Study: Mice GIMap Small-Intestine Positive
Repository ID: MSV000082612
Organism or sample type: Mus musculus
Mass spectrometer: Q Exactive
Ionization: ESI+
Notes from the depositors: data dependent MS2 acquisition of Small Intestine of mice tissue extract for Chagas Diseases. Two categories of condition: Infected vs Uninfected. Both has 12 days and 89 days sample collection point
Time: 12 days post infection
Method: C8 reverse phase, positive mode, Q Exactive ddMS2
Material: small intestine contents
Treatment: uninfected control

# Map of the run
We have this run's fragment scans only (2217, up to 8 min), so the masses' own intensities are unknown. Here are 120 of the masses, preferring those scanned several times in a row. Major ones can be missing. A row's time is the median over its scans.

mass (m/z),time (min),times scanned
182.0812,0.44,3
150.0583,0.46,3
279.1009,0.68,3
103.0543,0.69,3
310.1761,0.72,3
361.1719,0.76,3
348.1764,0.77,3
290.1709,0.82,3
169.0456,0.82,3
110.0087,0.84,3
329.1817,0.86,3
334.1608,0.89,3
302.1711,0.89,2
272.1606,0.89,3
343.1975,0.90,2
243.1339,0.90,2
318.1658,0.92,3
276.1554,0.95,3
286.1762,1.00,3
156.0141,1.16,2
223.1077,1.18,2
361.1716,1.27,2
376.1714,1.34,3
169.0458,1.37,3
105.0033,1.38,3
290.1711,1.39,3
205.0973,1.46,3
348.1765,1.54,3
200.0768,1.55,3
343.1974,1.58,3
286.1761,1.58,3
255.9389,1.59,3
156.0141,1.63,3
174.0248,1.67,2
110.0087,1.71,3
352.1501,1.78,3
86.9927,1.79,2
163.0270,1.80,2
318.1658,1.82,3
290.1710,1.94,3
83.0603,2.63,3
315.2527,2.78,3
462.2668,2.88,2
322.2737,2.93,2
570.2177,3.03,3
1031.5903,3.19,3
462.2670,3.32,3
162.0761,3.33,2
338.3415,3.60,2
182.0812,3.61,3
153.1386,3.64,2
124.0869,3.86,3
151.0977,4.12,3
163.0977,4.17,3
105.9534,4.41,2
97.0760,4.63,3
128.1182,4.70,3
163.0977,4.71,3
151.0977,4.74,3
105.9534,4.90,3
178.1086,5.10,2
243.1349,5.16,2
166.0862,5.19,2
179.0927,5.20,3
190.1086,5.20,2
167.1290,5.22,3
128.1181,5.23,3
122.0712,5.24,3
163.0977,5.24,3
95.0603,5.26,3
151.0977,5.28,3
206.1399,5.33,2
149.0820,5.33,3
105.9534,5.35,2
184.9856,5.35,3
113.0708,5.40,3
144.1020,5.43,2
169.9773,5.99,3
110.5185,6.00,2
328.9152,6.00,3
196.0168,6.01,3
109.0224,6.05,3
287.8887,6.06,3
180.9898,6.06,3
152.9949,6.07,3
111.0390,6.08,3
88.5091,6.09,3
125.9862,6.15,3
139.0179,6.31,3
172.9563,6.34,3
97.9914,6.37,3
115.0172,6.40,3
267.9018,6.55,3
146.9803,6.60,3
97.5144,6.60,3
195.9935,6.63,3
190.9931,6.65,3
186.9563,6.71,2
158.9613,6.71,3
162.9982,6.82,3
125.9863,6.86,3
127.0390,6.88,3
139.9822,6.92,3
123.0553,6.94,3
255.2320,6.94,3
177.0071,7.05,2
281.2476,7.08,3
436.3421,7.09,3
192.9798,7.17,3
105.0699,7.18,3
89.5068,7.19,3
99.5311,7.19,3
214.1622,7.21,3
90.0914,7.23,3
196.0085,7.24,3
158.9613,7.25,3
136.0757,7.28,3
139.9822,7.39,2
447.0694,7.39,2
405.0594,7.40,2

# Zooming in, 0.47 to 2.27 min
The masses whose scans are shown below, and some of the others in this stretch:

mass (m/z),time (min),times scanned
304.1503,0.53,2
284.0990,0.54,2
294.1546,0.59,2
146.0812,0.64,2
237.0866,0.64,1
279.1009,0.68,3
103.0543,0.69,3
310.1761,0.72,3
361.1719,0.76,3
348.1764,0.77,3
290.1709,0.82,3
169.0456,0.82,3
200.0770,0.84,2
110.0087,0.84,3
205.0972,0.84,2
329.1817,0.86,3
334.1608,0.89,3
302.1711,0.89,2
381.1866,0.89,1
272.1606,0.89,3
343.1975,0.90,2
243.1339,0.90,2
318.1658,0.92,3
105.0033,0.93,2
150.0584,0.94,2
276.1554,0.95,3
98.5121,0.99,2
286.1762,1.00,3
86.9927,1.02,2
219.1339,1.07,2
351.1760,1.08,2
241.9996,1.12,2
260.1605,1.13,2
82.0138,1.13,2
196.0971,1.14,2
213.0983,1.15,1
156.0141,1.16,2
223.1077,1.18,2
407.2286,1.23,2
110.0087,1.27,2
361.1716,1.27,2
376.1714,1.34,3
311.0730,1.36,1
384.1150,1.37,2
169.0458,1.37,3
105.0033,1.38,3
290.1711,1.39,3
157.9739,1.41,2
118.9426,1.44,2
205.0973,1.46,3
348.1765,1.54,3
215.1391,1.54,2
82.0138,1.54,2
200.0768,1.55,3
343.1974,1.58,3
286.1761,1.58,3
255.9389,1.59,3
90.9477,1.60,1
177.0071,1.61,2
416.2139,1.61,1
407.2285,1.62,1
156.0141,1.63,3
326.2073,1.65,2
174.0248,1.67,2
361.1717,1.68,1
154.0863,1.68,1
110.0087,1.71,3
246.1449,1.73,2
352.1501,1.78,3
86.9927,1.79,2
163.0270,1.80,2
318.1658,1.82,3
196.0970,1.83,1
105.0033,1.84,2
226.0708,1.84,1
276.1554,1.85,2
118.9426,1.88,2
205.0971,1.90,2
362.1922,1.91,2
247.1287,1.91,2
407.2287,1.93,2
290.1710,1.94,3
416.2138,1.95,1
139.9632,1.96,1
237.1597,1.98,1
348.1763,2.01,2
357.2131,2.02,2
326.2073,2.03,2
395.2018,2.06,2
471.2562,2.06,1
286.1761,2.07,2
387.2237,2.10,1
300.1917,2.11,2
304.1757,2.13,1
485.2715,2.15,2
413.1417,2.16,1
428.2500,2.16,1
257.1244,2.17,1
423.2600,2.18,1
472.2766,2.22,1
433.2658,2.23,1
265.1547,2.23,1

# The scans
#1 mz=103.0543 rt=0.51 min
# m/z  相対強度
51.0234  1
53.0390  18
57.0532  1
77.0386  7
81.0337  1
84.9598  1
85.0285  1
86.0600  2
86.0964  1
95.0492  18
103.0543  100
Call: Ion formula C8H7+; adduct and structure open.
Assigned peaks: 51.0234 C4H3+ (loss of C4H4); 53.0390 C4H5+ (loss of C4H2); 77.0386 C6H5+ (loss of C2H2); 103.0543 precursor

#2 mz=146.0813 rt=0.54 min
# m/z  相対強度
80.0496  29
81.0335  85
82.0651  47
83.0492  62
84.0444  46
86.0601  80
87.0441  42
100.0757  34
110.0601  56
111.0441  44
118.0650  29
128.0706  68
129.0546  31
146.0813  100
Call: Ion formula C6H12NO3+; adduct and structure open.
Assigned peaks: 80.0496 C5H6N+; 81.0335 C5H5O+; 82.0651 C5H8N+ (loss of CH2O2 + H2O); 83.0492 C5H7O+ (loss of CH5NO2); 84.0444 C4H6NO+ (loss of C2H6O2); 86.0601 C4H8NO+ (loss of C2H4O2); 87.0441 C4H7O2+ (loss of C2H5NO); 100.0757 C5H10NO+ (loss of CH2O2); 110.0601 C6H8NO+ (loss of 2 H2O); 111.0441 C6H7O2+ (loss of H2O + NH3); 128.0706 C6H10NO2+ (loss of H2O); 129.0546 C6H9O3+ (loss of NH3); 146.0813 precursor

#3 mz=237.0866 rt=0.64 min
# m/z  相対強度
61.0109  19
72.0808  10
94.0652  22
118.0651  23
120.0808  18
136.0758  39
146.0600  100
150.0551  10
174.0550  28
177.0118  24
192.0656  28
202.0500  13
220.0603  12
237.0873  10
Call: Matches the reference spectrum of Formylkynurenine. Formula C11H12N2O4, ion [M+H]+, structure NC(CC(=O)c1ccccc1NC=O)C(=O)O. Belongs to Organooxygen compounds.
Assigned peaks: 94.0652 C6H8N+; 118.0651 C8H8N+; 136.0758 C8H10NO+; 146.0600 C9H8NO+ (loss of C2H5NO3); 150.0551 C8H8NO2+ (loss of C3H5NO2); 174.0550 C10H8NO2+ (loss of CH5NO2); 192.0656 C10H10NO3+ (loss of CH3NO); 202.0500 C11H8NO3+ (loss of H2O + NH3); 220.0603 C11H10NO4+ (loss of NH3); 237.0873 precursor

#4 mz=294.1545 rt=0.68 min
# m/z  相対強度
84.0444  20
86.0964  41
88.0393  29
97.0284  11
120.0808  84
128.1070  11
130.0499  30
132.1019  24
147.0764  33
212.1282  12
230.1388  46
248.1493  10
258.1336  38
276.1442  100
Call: C12H24NO7+; most likely C12H23NO7 as [M+H]+. No structure assigned. Class: Carboxylic acids and derivatives.
Candidates for C12H23NO7 [M+H]+, with the chance of each: CC(C)CC(NC(C=O)C(O)C(O)C(O)CO)C(=O)O: 0.07; CC(C)CC(NCC(=O)C(O)C(O)C(O)CO)C(=O)O: 0.06; something else: 0.87
Assigned peaks: 84.0444 C4H6NO+; 86.0964 C5H12N+; 88.0393 C3H6NO2+; 97.0284 C5H5O2+; 120.0808 C8H10N+; 128.1070 C7H14NO+; 130.0499 C5H8NO3+; 132.1019 C6H14NO2+; 212.1282 C11H18NO3+; 230.1388 C11H20NO4+ (loss of CH2O2 + H2O); 248.1493 C11H22NO5+ (loss of CH2O2); 258.1336 C12H20NO5+ (loss of 2 H2O); 276.1442 C12H22NO6+ (loss of H2O)

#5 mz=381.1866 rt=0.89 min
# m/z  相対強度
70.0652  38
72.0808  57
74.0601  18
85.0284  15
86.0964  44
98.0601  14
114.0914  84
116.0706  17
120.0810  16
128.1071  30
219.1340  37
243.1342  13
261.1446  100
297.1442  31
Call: C15H29N2O9+; most likely C15H28N2O9 as [M+H]+. No structure assigned.
Assigned peaks: 70.0652 C4H8N+; 72.0808 C4H10N+; 74.0601 C3H8NO+; 85.0284 C4H5O2+; 86.0964 C5H12N+; 98.0601 C5H8NO+; 114.0914 C6H12NO+; 116.0706 C5H10NO2+; 120.0810 C8H10N+; 128.1071 C7H14NO+; 219.1340 C9H19N2O4+; 243.1342 C11H19N2O4+; 261.1446 C11H21N2O5+; 297.1442 C14H21N2O5+

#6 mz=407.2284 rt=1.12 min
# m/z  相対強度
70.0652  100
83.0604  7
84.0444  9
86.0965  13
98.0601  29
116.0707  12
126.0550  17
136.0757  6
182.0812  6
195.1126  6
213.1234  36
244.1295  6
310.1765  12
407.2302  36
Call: C20H31N4O5+; most likely C20H30N4O5 as [M+H]+. No structure assigned.
Candidates for C20H30N4O5 [M+H]+, with the chance of each: O=C(O)C1CCCN1C(=O)C1CCCN1C(=O)C1CCCN1C(=O)C1CCCN1 (in silico): 0.22; O=C(OC(=O)C1CCCN1C(=O)C1CCCN1)C1CCCN1C(=O)C1CCCN1: 0.03; something else: 0.75
Assigned peaks: 70.0652 C4H8N+; 83.0604 C4H7N2+; 84.0444 C4H6NO+; 86.0965 C5H12N+; 98.0601 C5H8NO+; 116.0707 C5H10NO2+; 126.0550 C6H8NO2+; 136.0757 C8H10NO+; 182.0812 C9H12NO3+; 195.1126 C10H15N2O2+; 213.1234 C10H17N2O3+; 244.1295 C10H18N3O4+; 310.1765 C15H24N3O4+ (loss of C5H7NO); 407.2302 precursor

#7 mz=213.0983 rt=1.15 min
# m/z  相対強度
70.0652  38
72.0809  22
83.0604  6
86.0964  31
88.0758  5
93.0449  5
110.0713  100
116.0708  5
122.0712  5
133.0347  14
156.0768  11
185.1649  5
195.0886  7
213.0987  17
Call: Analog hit: histidyl-dl-valine | CC(C)C(NC(=O)C(N)Cc1c[nH]cn1)C(=O)O | [M+H]+ | delta -42.0470 | -C3H6. So [M+H]+ of C8H12N4O3. Treat the relationship as a lead only.
Assigned peaks: 70.0652 C4H8N+; 72.0809 C4H10N+; 83.0604 C4H7N2+; 86.0964 C5H12N+; 93.0449 C5H5N2+; 110.0713 C5H8N3+; 116.0708 C5H10NO2+ (loss of C3H3N3O); 122.0712 C6H8N3+ (loss of C2H5NO3); 156.0768 C6H10N3O2+ (loss of C2H3NO); 195.0886 C8H11N4O2+ (loss of H2O); 213.0987 precursor

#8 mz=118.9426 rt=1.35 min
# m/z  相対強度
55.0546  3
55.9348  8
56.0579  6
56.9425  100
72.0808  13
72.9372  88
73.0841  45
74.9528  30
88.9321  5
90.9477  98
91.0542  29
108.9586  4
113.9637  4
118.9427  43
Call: Reads as inorganic or metal-containing ion.

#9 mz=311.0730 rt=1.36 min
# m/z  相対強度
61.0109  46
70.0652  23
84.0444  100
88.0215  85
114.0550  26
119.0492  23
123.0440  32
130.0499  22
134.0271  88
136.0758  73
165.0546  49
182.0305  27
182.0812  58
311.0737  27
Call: C10H19N2O5S2+; most likely C10H18N2O5S2 as [M+H]+. No structure assigned. Class: Carboxylic acids and derivatives.
Candidates for C10H18N2O5S2 [M+H]+, with the chance of each: CSCSCC(NC(=O)CCC(N)C(=O)O)C(=O)O (in silico): 0.22; something else: 0.78
Assigned peaks: 61.0109 C2H5S+; 70.0652 C4H8N+; 84.0444 C4H6NO+; 88.0215 C3H6NS+; 114.0550 C5H8NO2+; 119.0492 C8H7O+; 123.0440 C7H7O2+; 130.0499 C5H8NO3+; 134.0271 C4H8NO2S+; 136.0758 C8H10NO+; 165.0546 C9H9O3+; 182.0305 C5H12NO2S2+; 182.0812 C9H12NO3+; 311.0737 precursor

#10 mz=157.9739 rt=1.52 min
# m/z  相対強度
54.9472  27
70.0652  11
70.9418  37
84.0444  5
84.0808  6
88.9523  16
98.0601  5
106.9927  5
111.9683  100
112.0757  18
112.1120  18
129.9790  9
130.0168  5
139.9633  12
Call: Reads as inorganic or metal-containing ion.

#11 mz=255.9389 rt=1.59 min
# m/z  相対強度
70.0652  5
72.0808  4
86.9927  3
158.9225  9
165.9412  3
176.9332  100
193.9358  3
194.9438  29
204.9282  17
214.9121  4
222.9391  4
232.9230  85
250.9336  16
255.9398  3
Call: Reads as inorganic or metal-containing ion.

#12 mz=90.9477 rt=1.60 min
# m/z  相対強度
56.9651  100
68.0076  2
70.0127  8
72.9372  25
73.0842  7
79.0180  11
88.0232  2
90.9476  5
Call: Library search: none. No formula scored well. Mass differences fit H2O to 72.9372.

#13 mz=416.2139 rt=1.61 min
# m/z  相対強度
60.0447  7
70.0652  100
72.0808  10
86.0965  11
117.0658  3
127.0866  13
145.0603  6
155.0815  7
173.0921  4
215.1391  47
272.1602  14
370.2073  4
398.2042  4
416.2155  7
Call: C17H30N5O7+; most likely C17H29N5O7 as [M+H]+. No structure assigned. Class: Polypeptides.
Candidates for C17H29N5O7 [M+H]+, with the chance of each: CC(C)C(NC(=O)C1CCCN1C(=O)CNC(=O)CNC(=O)C(N)CO)C(=O)O (in silico): 0.17; CC(C)C(NC(=O)C1CCCN1C(=O)CNC(=O)C(CO)NC(=O)CN)C(=O)O (in silico): 0.05; something else: 0.78
Assigned peaks: 60.0447 C2H6NO+; 70.0652 C4H8N+; 72.0808 C4H10N+; 86.0965 C5H12N+; 127.0866 C6H11N2O+; 145.0603 C5H9N2O3+; 155.0815 C7H11N2O2+; 215.1391 C10H19N2O3+; 272.1602 C12H22N3O4+; 416.2155 precursor

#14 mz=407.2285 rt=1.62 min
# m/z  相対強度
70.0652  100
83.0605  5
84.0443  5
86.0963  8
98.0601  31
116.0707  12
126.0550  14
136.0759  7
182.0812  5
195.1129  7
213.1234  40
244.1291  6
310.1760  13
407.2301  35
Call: C20H31N4O5+; most likely C20H30N4O5 as [M+H]+. No structure assigned.
Candidates for C20H30N4O5 [M+H]+, with the chance of each: O=C(O)C1CCCN1C(=O)C1CCCN1C(=O)C1CCCN1C(=O)C1CCCN1 (in silico): 0.22; O=C(OC(=O)C1CCCN1C(=O)C1CCCN1)C1CCCN1C(=O)C1CCCN1: 0.03; something else: 0.75
Assigned peaks: 70.0652 C4H8N+; 83.0605 C4H7N2+; 84.0443 C4H6NO+; 86.0963 C5H12N+; 98.0601 C5H8NO+; 116.0707 C5H10NO2+; 126.0550 C6H8NO2+; 136.0759 C8H10NO+; 182.0812 C9H12NO3+; 195.1129 C10H15N2O2+; 213.1234 C10H17N2O3+; 244.1291 C10H18N3O4+; 310.1760 C15H24N3O4+ (loss of C5H7NO); 407.2301 precursor

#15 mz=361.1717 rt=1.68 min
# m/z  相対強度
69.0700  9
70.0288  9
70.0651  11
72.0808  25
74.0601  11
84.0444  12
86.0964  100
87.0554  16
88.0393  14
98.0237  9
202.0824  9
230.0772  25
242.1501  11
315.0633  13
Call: Tentatively Asn-Asp-Ile, CCC(C)C(NC(=O)C(CC(=O)O)NC(=O)C(N)CC(N)=O)C(=O)O or a related isomer (C14H24N4O7, [M+H]+). Class: Polypeptides.
Candidates for C14H24N4O7 [M+H]+, with the chance of each: Asn-Asp-Ile, CCC(C)C(NC(=O)C(CC(=O)O)NC(=O)C(N)CC(N)=O)C(=O)O: 0.26; Asn-Asp-Leu, CC(C)CC(NC(=O)C(CC(=O)O)NC(=O)C(N)CC(N)=O)C(=O)O: 0.05; something else: 0.69
Assigned peaks: 69.0700 C5H9+; 70.0288 C3H4NO+; 70.0651 C4H8N+; 72.0808 C4H10N+; 74.0601 C3H8NO+; 84.0444 C4H6NO+; 86.0964 C5H12N+; 87.0554 C3H7N2O+; 88.0393 C3H6NO2+; 98.0237 C4H4NO2+; 202.0824 C7H12N3O4+; 230.0772 C8H12N3O5+; 242.1501 C11H20N3O3+

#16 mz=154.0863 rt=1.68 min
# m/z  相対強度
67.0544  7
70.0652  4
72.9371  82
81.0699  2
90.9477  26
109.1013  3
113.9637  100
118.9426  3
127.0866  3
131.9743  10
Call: Ion formula C8H12NO2+; adduct and structure open. A better scan would help confirm this. Much of the strong signal is not assigned to this ion.

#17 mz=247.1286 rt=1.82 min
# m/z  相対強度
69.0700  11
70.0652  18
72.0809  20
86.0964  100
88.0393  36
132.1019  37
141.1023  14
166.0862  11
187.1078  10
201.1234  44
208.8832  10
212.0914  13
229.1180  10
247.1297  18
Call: C10H19N2O5+; most likely C10H18N2O5 as [M+H]+. No structure assigned. Class: Carboxylic acids and derivatives. A better scan would help confirm this.
Candidates for C10H18N2O5 [M+H]+, with the chance of each: Asp-Ile, CCC(C)C(NC(=O)C(N)CC(=O)O)C(=O)O: 0.09; aspartylleucine, CC(C)CC(NC(=O)C(N)CC(=O)O)C(=O)O: 0.04; something else: 0.87
Assigned peaks: 69.0700 C5H9+; 70.0652 C4H8N+; 72.0809 C4H10N+; 86.0964 C5H12N+; 88.0393 C3H6NO2+; 132.1019 C6H14NO2+; 141.1023 C7H13N2O+; 166.0862 C9H12NO2+; 187.1078 C8H15N2O3+ (loss of C2H4O2); 201.1234 C9H17N2O3+ (loss of CH2O2); 212.0914 C10H14NO4+ (loss of H2O + NH3); 229.1180 C10H17N2O4+ (loss of H2O); 247.1297 precursor

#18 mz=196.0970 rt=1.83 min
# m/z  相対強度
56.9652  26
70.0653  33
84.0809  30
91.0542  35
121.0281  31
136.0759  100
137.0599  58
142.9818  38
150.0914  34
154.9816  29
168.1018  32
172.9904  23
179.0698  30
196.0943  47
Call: [M+H]+ of C10H13NO3; best candidate, uncertain: Tyrosine methyl ester, COC(=O)C(N)Cc1ccc(O)cc1.
Candidates for C10H13NO3 [M+H]+, with the chance of each: Tyrosine methyl ester, COC(=O)C(N)Cc1ccc(O)cc1: 0.70; N-Acetyldopamine, CC(=O)NCCc1ccc(O)c(O)c1: 0.04; something else: 0.26
Assigned peaks: 70.0653 C4H8N+; 84.0809 C5H10N+; 91.0542 C7H7+; 121.0281 C7H5O2+ (loss of C3H9NO); 136.0759 C8H10NO+ (loss of C2H4O2); 137.0599 C8H9O2+ (loss of C2H5NO); 150.0914 C9H12NO+ (loss of CH2O2); 168.1018 C9H14NO2+ (loss of CO); 179.0698 C10H11O3+ (loss of NH3)

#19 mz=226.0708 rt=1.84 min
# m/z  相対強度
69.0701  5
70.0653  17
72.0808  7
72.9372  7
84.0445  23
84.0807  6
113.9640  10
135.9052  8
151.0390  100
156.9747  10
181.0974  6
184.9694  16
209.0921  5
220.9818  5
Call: C10H12NO5+; most likely C10H11NO5 as [M+H]+. No structure assigned. Class: Carboxylic acids and derivatives.
Candidates for C10H11NO5 [M+H]+, with the chance of each: 3-Methoxy-4-hydroxyhippuric acid, COc1cc(C(=O)NCC(=O)O)ccc1O: 0.17; COc1ccc(C(=O)NCC(=O)O)cc1O: 0.05; something else: 0.78
Assigned peaks: 69.0701 C5H9+; 70.0653 C4H8N+; 84.0445 C4H6NO+; 151.0390 C8H7O3+ (loss of C2H5NO2)

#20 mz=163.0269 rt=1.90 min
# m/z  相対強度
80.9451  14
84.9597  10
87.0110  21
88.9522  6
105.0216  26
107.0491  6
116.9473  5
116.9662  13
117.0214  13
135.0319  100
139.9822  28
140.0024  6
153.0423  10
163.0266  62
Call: Reads as metal adduct ion.

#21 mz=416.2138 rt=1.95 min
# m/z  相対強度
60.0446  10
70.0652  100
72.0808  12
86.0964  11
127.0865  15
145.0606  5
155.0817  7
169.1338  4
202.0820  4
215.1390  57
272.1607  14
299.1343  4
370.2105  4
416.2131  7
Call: C17H30N5O7+; most likely C17H29N5O7 as [M+H]+. No structure assigned. Class: Polypeptides.
Candidates for C17H29N5O7 [M+H]+, with the chance of each: CC(C)C(NC(=O)C1CCCN1C(=O)CNC(=O)CNC(=O)C(N)CO)C(=O)O (in silico): 0.17; CC(C)C(NC(=O)C1CCCN1C(=O)CNC(=O)C(CO)NC(=O)CN)C(=O)O (in silico): 0.05; something else: 0.78
Assigned peaks: 60.0446 C2H6NO+; 70.0652 C4H8N+; 72.0808 C4H10N+; 86.0964 C5H12N+; 127.0865 C6H11N2O+; 145.0606 C5H9N2O3+; 155.0817 C7H11N2O2+; 169.1338 C9H17N2O+; 215.1390 C10H19N2O3+; 272.1607 C12H22N3O4+; 416.2131 precursor

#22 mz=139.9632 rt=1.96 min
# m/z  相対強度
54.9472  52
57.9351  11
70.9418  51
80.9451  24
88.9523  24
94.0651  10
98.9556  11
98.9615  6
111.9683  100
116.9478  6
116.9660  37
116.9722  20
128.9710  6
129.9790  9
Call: Reads as inorganic or metal-containing ion.

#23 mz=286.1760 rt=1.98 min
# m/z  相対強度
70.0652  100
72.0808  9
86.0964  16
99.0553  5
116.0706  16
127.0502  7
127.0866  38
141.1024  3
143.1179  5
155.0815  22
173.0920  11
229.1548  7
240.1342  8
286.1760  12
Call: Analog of diprotin A (CCC(C)C(N)C(=O)N1CCCC1C(=O)NC(C(=O)O)C(C)CC); mass difference -56.0626, -C4H8. That gives C13H23N3O4 ([M+H]+). The formula is firmer than the structure.
Assigned peaks: 70.0652 C4H8N+; 72.0808 C4H10N+; 86.0964 C5H12N+; 116.0706 C5H10NO2+; 127.0866 C6H11N2O+; 155.0815 C7H11N2O2+; 173.0920 C7H13N2O3+; 229.1548 C11H21N2O3+ (loss of C2H3NO); 286.1760 precursor

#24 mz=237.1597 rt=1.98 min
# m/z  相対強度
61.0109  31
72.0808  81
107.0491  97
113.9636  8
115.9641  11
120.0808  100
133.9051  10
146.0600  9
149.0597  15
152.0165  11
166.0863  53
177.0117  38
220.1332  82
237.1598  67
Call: Likely N-(4-aminobutyl)-3-(4-hydroxyphenyl)propanimidic acid, NCCCCNC(=O)CCc1ccc(O)cc1 (C13H20N2O2, [M+H]+).
Candidates for C13H20N2O2 [M+H]+, with the chance of each: N-(4-aminobutyl)-3-(4-hydroxyphenyl)propanimidic acid, NCCCCNC(=O)CCc1ccc(O)cc1: 0.72; something else: 0.28
Assigned peaks: 72.0808 C4H10N+; 107.0491 C7H7O+ hydroxybenzyl; 120.0808 C8H10N+; 149.0597 C9H9O2+ (loss of C4H12N2); 166.0863 C9H12NO2+ (loss of C4H9N); 220.1332 C13H18NO2+ (loss of NH3); 237.1598 precursor

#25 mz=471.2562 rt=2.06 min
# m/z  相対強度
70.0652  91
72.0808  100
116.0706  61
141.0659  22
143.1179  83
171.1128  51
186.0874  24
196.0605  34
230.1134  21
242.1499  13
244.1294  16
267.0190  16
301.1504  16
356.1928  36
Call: C20H35N6O7+; most likely C20H34N6O7 as [M+H]+. No structure assigned. Class: Polypeptides.
Assigned peaks: 70.0652 C4H8N+; 72.0808 C4H10N+; 116.0706 C5H10NO2+; 141.0659 C6H9N2O2+; 143.1179 C7H15N2O+; 171.1128 C8H15N2O2+; 186.0874 C7H12N3O3+; 196.0605 C9H10NO4+; 230.1134 C9H16N3O4+; 242.1499 C11H20N3O3+; 244.1294 C10H18N3O4+; 301.1504 C12H21N4O5+; 356.1928 C15H26N5O5+

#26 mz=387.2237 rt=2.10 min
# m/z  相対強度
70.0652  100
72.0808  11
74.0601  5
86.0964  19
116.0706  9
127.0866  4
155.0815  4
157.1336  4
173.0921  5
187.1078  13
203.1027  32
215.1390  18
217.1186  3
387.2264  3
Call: C17H31N4O6+; most likely C17H30N4O6 as [M+H]+. No structure assigned.
Assigned peaks: 70.0652 C4H8N+; 72.0808 C4H10N+; 74.0601 C3H8NO+; 86.0964 C5H12N+; 116.0706 C5H10NO2+; 127.0866 C6H11N2O+; 157.1336 C8H17N2O+; 173.0921 C7H13N2O3+; 187.1078 C8H15N2O3+; 203.1027 C8H15N2O4+; 215.1390 C10H19N2O3+; 387.2264 precursor

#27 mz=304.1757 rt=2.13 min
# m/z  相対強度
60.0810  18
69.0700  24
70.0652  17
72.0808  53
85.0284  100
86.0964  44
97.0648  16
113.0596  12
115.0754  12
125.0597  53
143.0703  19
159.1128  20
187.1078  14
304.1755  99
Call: acylcarnitine; CAR 7:1;O2; C14H25NO6; [M+H]+.
Assigned peaks: 60.0810 C3H10N+; 69.0700 C5H9+; 70.0652 C4H8N+; 72.0808 C4H10N+; 85.0284 C4H5O2+; 86.0964 C5H12N+; 97.0648 C6H9O+; 113.0596 C6H9O2+; 115.0754 C6H11O2+; 125.0597 C7H9O2+; 143.0703 C7H11O3+; 304.1755 precursor

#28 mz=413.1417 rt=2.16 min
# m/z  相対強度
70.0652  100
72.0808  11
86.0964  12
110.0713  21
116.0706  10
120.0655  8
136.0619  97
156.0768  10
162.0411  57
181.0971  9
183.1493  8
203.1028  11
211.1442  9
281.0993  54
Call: Likely N6-Threonylcarbamoyladenosine, CC(O)C(NC(=O)Nc1ncnc2c1ncn2C1OC(CO)C(O)C1O)C(=O)O (C15H20N6O8, [M+H]+). Class: Purine nucleosides.
Candidates for C15H20N6O8 [M+H]+, with the chance of each: N6-Threonylcarbamoyladenosine, CC(O)C(NC(=O)Nc1ncnc2c1ncn2C1OC(CO)C(O)C1O)C(=O)O: 0.71; CC(O)C(NC(=O)Nc1ncnc2nc[nH]c12)C(=O)OC1OC(CO)C(O)C1O: 0.03; something else: 0.26
Assigned peaks: 70.0652 C4H8N+; 72.0808 C4H10N+; 86.0964 C5H12N+; 110.0713 C5H8N3+; 116.0706 C5H10NO2+; 120.0655 C4H10NO3+; 136.0619 C5H6N5+ protonated adenine; 156.0768 C6H10N3O2+; 162.0411 C6H4N5O+; 181.0971 C9H13N2O2+; 203.1028 C8H15N2O4+; 211.1442 C11H19N2O2+; 281.0993 C10H13N6O4+

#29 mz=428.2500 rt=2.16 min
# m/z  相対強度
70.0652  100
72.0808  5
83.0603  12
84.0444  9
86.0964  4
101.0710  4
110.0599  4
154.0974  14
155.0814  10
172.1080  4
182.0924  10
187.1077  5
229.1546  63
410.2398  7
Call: C19H34N5O6+; most likely C19H33N5O6 as [M+H]+. No structure assigned. Class: Polypeptides.
Assigned peaks: 70.0652 C4H8N+; 72.0808 C4H10N+; 83.0603 C4H7N2+; 84.0444 C4H6NO+; 154.0974 C7H12N3O+; 155.0814 C7H11N2O2+; 172.1080 C7H14N3O2+; 182.0924 C8H12N3O2+; 187.1077 C8H15N2O3+; 229.1546 C11H21N2O3+; 410.2398 C19H32N5O5+ (loss of H2O)

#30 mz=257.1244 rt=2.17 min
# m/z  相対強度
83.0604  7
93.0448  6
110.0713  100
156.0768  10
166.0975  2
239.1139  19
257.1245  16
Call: C10H17N4O4+; most likely C10H16N4O4 as [M+H]+. No structure assigned. Class: Carboxylic acids and derivatives.
Candidates for C10H16N4O4 [M+H]+, with the chance of each: Histidylthreonine, CC(O)C(NC(=O)C(N)Cc1c[nH]cn1)C(=O)O: 0.24; Thr-His, CC(O)C(N)C(=O)NC(Cc1cnc[nH]1)C(=O)O: 0.07; something else: 0.69
Assigned peaks: 83.0604 C4H7N2+; 93.0448 C5H5N2+; 110.0713 C5H8N3+; 156.0768 C6H10N3O2+; 239.1139 C10H15N4O3+ (loss of H2O); 257.1245 precursor

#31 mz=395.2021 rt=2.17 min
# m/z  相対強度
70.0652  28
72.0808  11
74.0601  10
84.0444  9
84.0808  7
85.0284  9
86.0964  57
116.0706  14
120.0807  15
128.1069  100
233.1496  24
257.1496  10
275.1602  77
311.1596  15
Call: Ion formula probably C16H31N2O9+.
Assigned peaks: 70.0652 C4H8N+; 72.0808 C4H10N+; 74.0601 C3H8NO+; 84.0444 C4H6NO+; 84.0808 C5H10N+; 85.0284 C4H5O2+; 86.0964 C5H12N+; 116.0706 C5H10NO2+; 120.0807 C8H10N+; 128.1069 C7H14NO+; 233.1496 C10H21N2O4+; 257.1496 C12H21N2O4+; 275.1602 C12H23N2O5+; 311.1596 C15H23N2O5+

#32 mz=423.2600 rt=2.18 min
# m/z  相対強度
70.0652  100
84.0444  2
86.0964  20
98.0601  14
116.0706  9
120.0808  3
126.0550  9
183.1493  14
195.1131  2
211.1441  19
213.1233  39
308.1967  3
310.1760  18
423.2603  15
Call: C21H35N4O5+; most likely C21H34N4O5 as [M+H]+. No structure assigned. Class: Polypeptides.
Candidates for C21H34N4O5 [M+H]+, with the chance of each: CC(C)CC(N)C(=O)N1CCCC1C(=O)N1CCCC1C(=O)N1CCCC1C(=O)O (in silico): 0.12; CCC(C)C(N)C(=O)N1CCCC1C(=O)N1CCCC1C(=O)N1CCCC1C(=O)O (in silico): 0.09; something else: 0.79
Assigned peaks: 70.0652 C4H8N+; 86.0964 C5H12N+; 98.0601 C5H8NO+; 116.0706 C5H10NO2+; 126.0550 C6H8NO2+; 183.1493 C10H19N2O+; 211.1441 C11H19N2O2+; 213.1233 C10H17N2O3+; 310.1760 C15H24N3O4+; 423.2603 precursor

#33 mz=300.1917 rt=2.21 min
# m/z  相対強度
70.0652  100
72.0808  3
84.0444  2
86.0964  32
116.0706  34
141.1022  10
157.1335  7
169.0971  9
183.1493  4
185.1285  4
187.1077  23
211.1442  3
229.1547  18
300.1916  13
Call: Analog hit: diprotin A | CCC(C)C(N)C(=O)N1CCCC1C(=O)NC(C(=O)O)C(C)CC | [M+H]+ | delta -42.0470 | -C3H6. So [M+H]+ of C14H25N3O4. The formula is firmer than the structure.
Assigned peaks: 70.0652 C4H8N+; 72.0808 C4H10N+; 84.0444 C4H6NO+; 86.0964 C5H12N+; 116.0706 C5H10NO2+; 141.1022 C7H13N2O+; 169.0971 C8H13N2O2+; 183.1493 C10H19N2O+; 187.1077 C8H15N2O3+; 211.1442 C11H19N2O2+ (loss of C3H7NO2); 229.1547 C11H21N2O3+ (loss of C3H5NO); 300.1916 precursor

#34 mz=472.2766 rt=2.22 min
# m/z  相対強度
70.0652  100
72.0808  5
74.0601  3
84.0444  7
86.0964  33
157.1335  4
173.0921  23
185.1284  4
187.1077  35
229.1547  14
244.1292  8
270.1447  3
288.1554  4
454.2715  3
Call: C21H38N5O7+; most likely C21H37N5O7 as [M+H]+. No structure assigned. Class: Polypeptides.
Assigned peaks: 70.0652 C4H8N+; 72.0808 C4H10N+; 84.0444 C4H6NO+; 86.0964 C5H12N+; 173.0921 C7H13N2O3+; 187.1077 C8H15N2O3+; 229.1547 C11H21N2O3+; 244.1292 C10H18N3O4+; 288.1554 C12H22N3O5+

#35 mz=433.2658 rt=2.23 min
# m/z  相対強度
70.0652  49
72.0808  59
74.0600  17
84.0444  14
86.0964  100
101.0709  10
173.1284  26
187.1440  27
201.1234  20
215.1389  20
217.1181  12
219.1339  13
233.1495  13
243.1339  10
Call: Ion formula probably C19H37N4O7+. Another ion of the same compound would help confirm this.
Assigned peaks: 70.0652 C4H8N+; 72.0808 C4H10N+; 74.0600 C3H8NO+; 84.0444 C4H6NO+; 86.0964 C5H12N+; 101.0709 C4H9N2O+; 173.1284 C8H17N2O2+; 187.1440 C9H19N2O2+; 201.1234 C9H17N2O3+; 215.1389 C10H19N2O3+; 217.1181 C9H17N2O4+; 219.1339 C9H19N2O4+; 233.1495 C10H21N2O4+; 243.1339 C11H19N2O4+

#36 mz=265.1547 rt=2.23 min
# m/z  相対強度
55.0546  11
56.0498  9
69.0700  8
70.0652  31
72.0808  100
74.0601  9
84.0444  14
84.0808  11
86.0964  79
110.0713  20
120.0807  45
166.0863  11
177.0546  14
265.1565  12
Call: C14H21N2O3+; most likely C14H20N2O3 as [M+H]+. No structure assigned. Class: Carboxylic acids and derivatives.
Candidates for C14H20N2O3 [M+H]+, with the chance of each: Valylphenylalanine, CC(C)C(N)C(=O)NC(Cc1ccccc1)C(=O)O: 0.10; something else: 0.90
Assigned peaks: 55.0546 C4H7+; 56.0498 C3H6N+; 69.0700 C5H9+; 70.0652 C4H8N+; 72.0808 C4H10N+; 74.0601 C3H8NO+; 84.0444 C4H6NO+; 84.0808 C5H10N+; 86.0964 C5H12N+; 120.0807 C8H10N+; 166.0863 C9H12NO2+ (loss of C5H9NO); 177.0546 C10H9O3+ (loss of C4H12N2); 265.1565 precursor

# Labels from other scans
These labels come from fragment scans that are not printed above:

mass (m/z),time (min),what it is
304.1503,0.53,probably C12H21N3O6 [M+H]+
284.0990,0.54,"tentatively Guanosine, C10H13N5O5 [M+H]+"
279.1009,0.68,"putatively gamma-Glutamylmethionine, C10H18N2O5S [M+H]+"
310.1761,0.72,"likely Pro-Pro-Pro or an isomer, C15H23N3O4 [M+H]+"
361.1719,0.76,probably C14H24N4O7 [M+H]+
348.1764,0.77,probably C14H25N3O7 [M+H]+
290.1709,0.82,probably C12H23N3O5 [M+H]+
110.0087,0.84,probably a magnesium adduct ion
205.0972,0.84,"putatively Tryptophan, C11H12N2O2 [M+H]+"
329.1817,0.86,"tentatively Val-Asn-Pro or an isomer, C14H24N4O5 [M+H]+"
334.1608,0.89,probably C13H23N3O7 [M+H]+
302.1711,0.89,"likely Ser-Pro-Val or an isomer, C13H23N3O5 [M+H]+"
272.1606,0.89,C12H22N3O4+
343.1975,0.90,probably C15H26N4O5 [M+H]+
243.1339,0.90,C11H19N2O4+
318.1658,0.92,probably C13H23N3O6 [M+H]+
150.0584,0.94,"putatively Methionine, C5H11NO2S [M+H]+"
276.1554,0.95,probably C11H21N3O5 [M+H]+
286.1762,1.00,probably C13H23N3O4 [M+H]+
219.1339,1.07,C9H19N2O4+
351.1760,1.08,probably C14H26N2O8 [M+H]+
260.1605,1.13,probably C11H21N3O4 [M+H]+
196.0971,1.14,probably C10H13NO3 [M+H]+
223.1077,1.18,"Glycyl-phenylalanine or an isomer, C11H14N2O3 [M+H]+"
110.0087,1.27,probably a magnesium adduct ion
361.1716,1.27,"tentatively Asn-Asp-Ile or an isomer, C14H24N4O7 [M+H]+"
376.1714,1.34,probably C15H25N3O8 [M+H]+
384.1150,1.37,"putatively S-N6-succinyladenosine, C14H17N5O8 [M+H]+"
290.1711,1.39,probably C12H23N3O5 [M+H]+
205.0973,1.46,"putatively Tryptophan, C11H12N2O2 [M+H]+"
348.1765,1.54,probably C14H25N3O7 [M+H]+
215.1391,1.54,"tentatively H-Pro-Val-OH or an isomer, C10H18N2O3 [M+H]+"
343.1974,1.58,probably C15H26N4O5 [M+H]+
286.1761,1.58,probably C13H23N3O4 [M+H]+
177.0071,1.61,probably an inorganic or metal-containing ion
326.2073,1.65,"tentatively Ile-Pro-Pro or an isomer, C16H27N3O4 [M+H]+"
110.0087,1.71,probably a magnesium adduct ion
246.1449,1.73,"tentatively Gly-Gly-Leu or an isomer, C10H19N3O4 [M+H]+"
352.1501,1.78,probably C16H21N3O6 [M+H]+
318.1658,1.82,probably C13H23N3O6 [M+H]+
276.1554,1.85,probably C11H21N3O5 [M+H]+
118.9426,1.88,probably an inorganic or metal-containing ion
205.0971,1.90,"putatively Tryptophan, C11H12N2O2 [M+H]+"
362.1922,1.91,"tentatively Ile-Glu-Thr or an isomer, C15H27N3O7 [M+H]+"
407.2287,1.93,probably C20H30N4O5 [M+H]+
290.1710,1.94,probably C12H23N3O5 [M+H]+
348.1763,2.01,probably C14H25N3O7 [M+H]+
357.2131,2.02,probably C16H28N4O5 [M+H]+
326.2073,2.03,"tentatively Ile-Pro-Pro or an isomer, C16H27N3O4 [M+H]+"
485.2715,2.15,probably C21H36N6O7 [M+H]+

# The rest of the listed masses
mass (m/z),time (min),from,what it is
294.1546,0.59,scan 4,probably C12H23NO7 [M+H]+
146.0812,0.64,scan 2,C6H12NO3+
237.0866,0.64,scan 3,"putatively Formylkynurenine, C11H12N2O4 [M+H]+"
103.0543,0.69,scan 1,C8H7+
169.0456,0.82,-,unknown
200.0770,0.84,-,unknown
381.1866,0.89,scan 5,probably C15H28N2O9 [M+H]+
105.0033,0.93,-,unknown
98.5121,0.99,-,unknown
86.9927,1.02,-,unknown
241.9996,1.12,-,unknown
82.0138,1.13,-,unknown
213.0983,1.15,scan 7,probably C8H12N4O3 [M+H]+
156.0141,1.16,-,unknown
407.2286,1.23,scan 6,probably C20H30N4O5 [M+H]+
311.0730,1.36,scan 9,probably C10H18N2O5S2 [M+H]+
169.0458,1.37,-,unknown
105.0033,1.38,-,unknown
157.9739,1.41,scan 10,probably an inorganic or metal-containing ion
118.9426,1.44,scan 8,probably an inorganic or metal-containing ion
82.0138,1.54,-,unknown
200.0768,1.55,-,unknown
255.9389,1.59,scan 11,probably an inorganic or metal-containing ion
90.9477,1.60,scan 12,unknown
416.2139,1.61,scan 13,probably C17H29N5O7 [M+H]+
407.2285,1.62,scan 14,probably C20H30N4O5 [M+H]+
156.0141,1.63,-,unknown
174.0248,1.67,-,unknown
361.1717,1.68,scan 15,"tentatively Asn-Asp-Ile or an isomer, C14H24N4O7 [M+H]+"
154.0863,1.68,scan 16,probably C8H12NO2+ (the spectrum may be mixed)
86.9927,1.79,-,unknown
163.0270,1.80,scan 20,probably a metal adduct ion
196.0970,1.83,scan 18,"tentatively Tyrosine methyl ester, C10H13NO3 [M+H]+"
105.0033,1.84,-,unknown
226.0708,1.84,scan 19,probably C10H11NO5 [M+H]+
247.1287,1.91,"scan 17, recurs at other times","probably C10H18N2O5 [M+H]+ (perhaps background, or a peak's tail)"
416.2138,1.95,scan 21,probably C17H29N5O7 [M+H]+
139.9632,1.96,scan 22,probably an inorganic or metal-containing ion
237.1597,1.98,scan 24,"likely N-(4-aminobutyl)-3-(4-hydroxyphenyl)propanimidic acid, C13H20N2O2 [M+H]+"
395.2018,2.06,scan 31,tentatively C16H31N2O9+
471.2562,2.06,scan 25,probably C20H34N6O7 [M+H]+
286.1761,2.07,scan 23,probably C13H23N3O4 [M+H]+
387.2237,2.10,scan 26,probably C17H30N4O6 [M+H]+
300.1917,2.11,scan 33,probably C14H25N3O4 [M+H]+
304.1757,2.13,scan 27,"CAR 7:1;O2, C14H25NO6 [M+H]+"
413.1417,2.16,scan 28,"likely N6-Threonylcarbamoyladenosine, C15H20N6O8 [M+H]+"
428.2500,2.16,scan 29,probably C19H33N5O6 [M+H]+
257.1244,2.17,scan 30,probably C10H16N4O4 [M+H]+
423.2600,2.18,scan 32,probably C21H34N4O5 [M+H]+
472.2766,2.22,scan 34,probably C21H37N5O7 [M+H]+
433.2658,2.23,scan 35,tentatively C19H37N4O7+
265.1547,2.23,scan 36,probably C14H20N2O3 [M+H]+